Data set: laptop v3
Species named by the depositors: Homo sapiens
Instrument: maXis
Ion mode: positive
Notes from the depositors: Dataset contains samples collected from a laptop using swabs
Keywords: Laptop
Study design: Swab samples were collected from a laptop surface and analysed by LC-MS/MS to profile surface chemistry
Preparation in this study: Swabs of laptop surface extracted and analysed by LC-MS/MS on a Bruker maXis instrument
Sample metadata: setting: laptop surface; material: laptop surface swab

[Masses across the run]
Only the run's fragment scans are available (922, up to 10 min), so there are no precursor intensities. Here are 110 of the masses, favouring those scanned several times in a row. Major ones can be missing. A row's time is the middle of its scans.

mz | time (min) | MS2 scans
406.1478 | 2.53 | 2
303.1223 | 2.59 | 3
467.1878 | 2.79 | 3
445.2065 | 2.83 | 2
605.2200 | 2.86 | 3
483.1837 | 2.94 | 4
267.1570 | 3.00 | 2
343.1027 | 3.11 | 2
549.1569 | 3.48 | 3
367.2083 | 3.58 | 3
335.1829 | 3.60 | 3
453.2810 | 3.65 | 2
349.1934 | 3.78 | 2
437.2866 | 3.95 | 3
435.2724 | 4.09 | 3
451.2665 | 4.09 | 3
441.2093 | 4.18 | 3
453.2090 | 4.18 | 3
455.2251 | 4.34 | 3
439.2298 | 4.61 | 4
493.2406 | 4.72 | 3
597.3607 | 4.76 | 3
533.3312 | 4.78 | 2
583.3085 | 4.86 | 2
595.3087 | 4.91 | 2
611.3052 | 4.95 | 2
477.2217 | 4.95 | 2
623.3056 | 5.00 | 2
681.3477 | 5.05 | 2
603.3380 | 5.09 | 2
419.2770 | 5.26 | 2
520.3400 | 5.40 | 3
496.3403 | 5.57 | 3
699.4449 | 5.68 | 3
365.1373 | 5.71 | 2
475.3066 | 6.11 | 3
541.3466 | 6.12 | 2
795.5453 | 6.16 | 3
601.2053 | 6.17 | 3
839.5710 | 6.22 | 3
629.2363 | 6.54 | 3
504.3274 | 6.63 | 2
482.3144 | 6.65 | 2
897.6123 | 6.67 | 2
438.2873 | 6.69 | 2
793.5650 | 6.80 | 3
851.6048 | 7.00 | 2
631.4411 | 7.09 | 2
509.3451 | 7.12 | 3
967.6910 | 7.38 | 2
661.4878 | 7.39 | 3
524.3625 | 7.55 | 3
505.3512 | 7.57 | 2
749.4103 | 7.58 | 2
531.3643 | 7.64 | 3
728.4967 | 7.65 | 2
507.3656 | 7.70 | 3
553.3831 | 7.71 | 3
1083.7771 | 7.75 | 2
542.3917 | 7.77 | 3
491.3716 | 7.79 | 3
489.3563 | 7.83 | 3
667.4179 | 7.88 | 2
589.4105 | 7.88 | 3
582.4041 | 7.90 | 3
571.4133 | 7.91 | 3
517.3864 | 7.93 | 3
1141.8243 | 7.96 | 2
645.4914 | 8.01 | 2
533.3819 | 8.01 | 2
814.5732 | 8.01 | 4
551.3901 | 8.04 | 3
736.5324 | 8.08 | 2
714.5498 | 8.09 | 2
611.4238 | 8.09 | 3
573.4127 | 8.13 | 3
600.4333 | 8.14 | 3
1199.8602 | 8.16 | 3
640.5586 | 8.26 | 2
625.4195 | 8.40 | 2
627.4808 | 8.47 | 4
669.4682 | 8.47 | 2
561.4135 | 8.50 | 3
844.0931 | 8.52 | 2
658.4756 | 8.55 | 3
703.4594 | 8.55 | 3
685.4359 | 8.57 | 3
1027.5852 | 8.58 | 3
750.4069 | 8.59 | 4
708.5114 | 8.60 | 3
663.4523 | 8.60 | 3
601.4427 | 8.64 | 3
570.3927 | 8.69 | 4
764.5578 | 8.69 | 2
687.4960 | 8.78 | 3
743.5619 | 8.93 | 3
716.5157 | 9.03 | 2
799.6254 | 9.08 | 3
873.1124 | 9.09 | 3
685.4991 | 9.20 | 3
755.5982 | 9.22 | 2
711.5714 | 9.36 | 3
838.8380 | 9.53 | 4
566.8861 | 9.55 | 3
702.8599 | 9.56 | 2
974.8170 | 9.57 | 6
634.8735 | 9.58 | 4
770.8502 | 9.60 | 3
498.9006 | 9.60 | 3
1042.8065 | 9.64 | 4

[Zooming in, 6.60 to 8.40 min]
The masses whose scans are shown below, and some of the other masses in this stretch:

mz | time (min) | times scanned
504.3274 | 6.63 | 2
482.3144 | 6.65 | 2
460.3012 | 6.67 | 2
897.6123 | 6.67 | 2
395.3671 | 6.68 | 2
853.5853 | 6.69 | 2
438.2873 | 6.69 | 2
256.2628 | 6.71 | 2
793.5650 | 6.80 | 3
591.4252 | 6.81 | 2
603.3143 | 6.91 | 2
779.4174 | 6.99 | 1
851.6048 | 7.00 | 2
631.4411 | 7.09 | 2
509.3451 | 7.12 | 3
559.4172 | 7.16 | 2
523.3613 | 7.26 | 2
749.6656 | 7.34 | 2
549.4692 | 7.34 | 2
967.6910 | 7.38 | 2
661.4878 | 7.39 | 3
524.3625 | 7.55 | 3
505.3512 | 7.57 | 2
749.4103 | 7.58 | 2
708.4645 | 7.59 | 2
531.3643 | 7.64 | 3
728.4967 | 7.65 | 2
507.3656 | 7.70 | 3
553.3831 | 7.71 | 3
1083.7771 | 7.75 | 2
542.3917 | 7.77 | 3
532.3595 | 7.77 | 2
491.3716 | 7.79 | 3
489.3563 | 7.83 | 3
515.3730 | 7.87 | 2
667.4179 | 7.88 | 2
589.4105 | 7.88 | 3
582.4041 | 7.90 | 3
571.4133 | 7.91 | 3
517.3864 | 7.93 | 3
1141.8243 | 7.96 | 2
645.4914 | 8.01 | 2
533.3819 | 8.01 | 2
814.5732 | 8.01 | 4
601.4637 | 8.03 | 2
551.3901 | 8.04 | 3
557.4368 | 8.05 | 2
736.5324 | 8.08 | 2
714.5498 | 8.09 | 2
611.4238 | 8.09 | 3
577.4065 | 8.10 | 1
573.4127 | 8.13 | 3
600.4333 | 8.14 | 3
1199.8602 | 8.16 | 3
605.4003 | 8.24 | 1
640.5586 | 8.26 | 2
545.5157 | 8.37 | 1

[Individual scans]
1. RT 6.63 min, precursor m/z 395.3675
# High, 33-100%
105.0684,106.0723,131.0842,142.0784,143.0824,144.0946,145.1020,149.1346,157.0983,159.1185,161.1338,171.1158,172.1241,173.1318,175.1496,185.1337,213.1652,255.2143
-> Tentative composition C29H47+. This scan alone may not settle the call.

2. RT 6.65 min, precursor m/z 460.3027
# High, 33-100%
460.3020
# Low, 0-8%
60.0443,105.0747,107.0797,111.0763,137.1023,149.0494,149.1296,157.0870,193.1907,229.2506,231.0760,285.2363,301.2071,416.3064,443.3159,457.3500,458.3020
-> Tentative composition C25H43NNaO5+.

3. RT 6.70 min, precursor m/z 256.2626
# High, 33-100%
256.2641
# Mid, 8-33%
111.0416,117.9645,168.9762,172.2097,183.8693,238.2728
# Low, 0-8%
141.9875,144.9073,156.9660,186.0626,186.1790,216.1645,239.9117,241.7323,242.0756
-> Tentative composition C16H34NO+. This scan alone may not settle the call.

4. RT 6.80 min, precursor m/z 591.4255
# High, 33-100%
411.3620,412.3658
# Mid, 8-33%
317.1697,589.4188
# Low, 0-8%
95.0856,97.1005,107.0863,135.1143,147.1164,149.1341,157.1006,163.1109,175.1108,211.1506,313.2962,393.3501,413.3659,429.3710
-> C35H59O7+; most likely C35H58O7 as [M+H]+. No structure assigned.
Chance of each structure for C35H58O7 [M+H]+: CCC(CCC(C)C1CCC2C3C(=O)C=C4CC(OC5OC(CO)C(O)C(O)C5O)CCC4(C)C3CCC12C)C(C)C (0.47) | not listed (0.53)
Annotated peaks: 95.0856 C7H11+ | 107.0863 C8H11+ | 393.3501 C29H45+ | 411.3620 C29H47O+ | 429.3710 C29H49O2+

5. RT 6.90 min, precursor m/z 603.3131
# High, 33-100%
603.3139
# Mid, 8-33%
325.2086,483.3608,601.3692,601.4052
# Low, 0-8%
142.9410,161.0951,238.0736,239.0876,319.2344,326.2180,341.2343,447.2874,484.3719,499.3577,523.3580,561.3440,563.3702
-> Mass differences fit SO3 to 523.3580.

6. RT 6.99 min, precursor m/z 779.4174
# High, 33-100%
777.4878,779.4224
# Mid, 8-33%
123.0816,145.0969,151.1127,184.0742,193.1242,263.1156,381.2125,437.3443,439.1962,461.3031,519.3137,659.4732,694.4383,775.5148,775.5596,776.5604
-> Low-mass fragments fit 151.1127 C10H15O+, 145.0969 C6H13N2O2+.

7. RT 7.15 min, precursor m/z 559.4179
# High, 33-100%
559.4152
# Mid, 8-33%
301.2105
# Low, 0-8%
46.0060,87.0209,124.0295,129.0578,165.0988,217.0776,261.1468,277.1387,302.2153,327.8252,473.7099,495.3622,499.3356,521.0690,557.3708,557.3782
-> No annotation.

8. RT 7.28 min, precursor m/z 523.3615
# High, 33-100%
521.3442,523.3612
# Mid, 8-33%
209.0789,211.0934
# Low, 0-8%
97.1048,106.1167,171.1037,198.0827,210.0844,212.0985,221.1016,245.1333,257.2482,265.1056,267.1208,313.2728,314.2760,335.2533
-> Composition C28H52NaO7+; not identified further. Class: Glycerolipids.
Annotated peaks: 209.0789 C9H14NaO4+ | 211.0934 C9H16NaO4+ | 221.1016 C9H17O6+ | 267.1208 C12H20NaO5+ | 313.2728 C19H37O3+ | 523.3612 C28H52NaO7+ precursor

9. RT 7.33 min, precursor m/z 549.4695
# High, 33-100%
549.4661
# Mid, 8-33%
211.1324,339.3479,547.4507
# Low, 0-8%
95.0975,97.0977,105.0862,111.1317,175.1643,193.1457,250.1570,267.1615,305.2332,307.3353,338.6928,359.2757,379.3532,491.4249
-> No annotation.

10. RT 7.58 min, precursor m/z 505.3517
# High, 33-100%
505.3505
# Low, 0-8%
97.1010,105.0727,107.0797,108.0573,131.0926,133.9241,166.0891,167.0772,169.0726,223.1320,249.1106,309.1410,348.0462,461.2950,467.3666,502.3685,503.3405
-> Tentative composition C30H49O6+.

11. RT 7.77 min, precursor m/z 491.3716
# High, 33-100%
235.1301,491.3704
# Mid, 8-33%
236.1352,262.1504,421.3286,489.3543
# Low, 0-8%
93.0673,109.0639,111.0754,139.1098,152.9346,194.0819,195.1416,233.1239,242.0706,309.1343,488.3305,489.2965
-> Composition C30H51O5+; not identified further. This scan alone may not settle the call. Some main peaks are unassigned, so the spectrum may be mixed.

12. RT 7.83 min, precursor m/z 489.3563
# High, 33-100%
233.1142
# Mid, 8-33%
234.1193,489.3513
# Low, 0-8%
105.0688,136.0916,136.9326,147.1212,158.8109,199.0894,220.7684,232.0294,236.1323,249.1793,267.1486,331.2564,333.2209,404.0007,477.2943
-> Tentative composition C30H49O5+. This scan alone may not settle the call. Some main peaks are unassigned, so the spectrum may be mixed.

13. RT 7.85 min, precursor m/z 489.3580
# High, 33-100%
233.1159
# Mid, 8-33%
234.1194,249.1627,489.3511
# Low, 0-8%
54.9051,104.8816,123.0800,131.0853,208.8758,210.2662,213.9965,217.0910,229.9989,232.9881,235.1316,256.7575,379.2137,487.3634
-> Tentative composition C30H49O5+.
Annotated peaks: 123.0800 C8H11O+ | 131.0853 C10H11+ | 233.1159 C14H17O3+ | 235.1316 C14H19O3+ | 249.1627 C19H21+

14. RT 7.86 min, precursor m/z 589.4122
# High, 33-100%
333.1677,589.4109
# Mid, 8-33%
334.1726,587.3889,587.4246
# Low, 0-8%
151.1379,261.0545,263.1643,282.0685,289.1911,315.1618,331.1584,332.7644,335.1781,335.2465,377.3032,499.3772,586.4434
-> Tentative composition C35H57O7+. This scan alone may not settle the call.

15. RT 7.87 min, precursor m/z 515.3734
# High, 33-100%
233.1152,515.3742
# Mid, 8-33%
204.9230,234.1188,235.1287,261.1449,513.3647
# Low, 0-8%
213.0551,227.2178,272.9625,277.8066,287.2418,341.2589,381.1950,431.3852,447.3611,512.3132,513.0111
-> Tentative composition C32H51O5+.

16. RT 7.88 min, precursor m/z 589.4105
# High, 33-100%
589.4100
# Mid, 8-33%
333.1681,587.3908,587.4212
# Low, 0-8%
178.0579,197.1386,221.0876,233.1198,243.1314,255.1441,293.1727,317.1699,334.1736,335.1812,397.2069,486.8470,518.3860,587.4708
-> Tentative composition C35H57O7+. This scan alone may not settle the call.

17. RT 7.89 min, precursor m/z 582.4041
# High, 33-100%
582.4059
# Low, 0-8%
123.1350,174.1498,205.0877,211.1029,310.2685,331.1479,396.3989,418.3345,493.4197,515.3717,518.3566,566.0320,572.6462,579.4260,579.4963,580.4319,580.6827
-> Low-mass fragments fit 174.1498 C9H20NO2+.

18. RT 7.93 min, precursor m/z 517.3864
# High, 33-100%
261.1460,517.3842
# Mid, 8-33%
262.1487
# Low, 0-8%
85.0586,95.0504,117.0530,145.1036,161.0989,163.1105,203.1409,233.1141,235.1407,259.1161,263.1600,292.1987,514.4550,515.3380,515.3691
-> C30H54NaO5+; most likely C30H54O5 as [M+Na]+. No structure assigned. This scan alone may not settle the call.
Annotated peaks: 233.1141 C12H18NaO3+ | 261.1460 C14H22NaO3+ | 517.3842 C30H54NaO5+ precursor

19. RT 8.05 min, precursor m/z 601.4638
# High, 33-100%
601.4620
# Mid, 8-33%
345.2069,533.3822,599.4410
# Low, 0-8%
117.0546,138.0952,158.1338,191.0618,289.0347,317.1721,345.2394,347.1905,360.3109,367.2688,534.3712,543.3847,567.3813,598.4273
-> Low-mass fragments fit 117.0546 C5H9O3+.

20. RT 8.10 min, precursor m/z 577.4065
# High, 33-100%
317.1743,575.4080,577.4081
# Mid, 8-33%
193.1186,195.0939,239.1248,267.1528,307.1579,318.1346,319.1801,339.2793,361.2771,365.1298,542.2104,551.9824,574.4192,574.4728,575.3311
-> No confident match or formula.

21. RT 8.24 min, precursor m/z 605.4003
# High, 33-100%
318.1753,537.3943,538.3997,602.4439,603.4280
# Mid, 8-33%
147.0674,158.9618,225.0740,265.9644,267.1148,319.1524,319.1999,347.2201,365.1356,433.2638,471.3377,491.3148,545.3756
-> No annotation.

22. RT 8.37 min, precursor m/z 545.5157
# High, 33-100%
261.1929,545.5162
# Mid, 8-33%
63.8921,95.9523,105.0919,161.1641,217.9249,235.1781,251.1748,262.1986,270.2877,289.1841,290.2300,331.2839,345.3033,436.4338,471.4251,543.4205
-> Low-mass fragments fit 161.1641 C8H21N2O+, 105.0919 C5H13O2+.

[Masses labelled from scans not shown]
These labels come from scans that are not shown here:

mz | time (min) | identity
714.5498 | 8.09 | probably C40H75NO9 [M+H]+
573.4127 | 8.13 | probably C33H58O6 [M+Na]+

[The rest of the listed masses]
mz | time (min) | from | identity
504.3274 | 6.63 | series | likely an ethoxylated polymer, one of a series 44.026 Da apart in neutral mass
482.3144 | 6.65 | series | likely an ethoxylated polymer, one of a series 44.026 Da apart in neutral mass
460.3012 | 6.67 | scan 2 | tentatively C25H43NNaO5+, in a PEG-type series, so probably a contaminant
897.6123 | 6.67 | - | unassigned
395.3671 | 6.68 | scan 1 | tentatively C29H47+
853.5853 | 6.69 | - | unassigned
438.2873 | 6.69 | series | likely an ethoxylated polymer, one of a series 44.026 Da apart in neutral mass
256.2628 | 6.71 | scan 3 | tentatively C16H34NO+
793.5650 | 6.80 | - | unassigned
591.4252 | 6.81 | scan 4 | probably C35H58O7 [M+H]+
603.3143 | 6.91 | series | likely an ethoxylated polymer, one of a series 44.026 Da apart in neutral mass
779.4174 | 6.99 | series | likely an ethoxylated polymer, one of a series 44.026 Da apart in neutral mass
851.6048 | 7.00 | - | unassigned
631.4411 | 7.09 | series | likely an ethoxylated polymer, one of a series 44.026 Da apart in neutral mass
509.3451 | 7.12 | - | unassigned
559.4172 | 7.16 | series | likely an ethoxylated polymer, one of a series 44.026 Da apart in neutral mass
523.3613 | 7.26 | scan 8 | C28H52NaO7+
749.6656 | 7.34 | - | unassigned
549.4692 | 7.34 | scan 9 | unassigned
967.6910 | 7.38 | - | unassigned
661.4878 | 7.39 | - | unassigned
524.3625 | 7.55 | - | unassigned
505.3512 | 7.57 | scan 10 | tentatively C30H49O6+
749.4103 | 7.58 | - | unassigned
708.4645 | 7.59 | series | likely an ethoxylated polymer, one of a series 44.026 Da apart in neutral mass
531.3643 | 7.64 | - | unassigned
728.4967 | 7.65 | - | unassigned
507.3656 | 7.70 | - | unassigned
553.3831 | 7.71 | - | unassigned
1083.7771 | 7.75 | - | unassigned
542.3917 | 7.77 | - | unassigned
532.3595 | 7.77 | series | likely an ethoxylated polymer, one of a series 44.026 Da apart in neutral mass
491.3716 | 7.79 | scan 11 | probably C30H51O5+ (the spectrum may be mixed)
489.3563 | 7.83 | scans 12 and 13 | tentatively C30H49O5+ (the spectrum may be mixed)
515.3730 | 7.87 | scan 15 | tentatively C32H51O5+
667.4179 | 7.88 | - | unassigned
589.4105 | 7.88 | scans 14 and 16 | tentatively C35H57O7+
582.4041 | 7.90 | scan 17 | unassigned
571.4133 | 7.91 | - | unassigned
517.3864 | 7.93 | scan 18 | probably C30H54O5 [M+Na]+
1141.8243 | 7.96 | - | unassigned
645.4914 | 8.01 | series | likely an ethoxylated polymer, one of a series 44.026 Da apart in neutral mass
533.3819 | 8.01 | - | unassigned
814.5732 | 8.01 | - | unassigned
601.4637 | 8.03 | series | likely an ethoxylated polymer, one of a series 44.026 Da apart in neutral mass
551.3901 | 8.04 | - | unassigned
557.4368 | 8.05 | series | likely an ethoxylated polymer, one of a series 44.026 Da apart in neutral mass
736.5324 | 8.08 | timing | probably [M+Na]+ of the molecule that gives 714.5498 (C40H75NO9)
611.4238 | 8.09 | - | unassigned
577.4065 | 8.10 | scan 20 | unassigned
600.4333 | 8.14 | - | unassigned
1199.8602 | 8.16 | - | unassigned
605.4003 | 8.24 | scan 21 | unassigned
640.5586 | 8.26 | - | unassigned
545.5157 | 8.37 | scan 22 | unassigned

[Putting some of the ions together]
- At 8.09 min, 2 masses probably come from one molecule, C40H75NO9: 714.5498 [M+H]+ and 736.5324 [M+Na]+.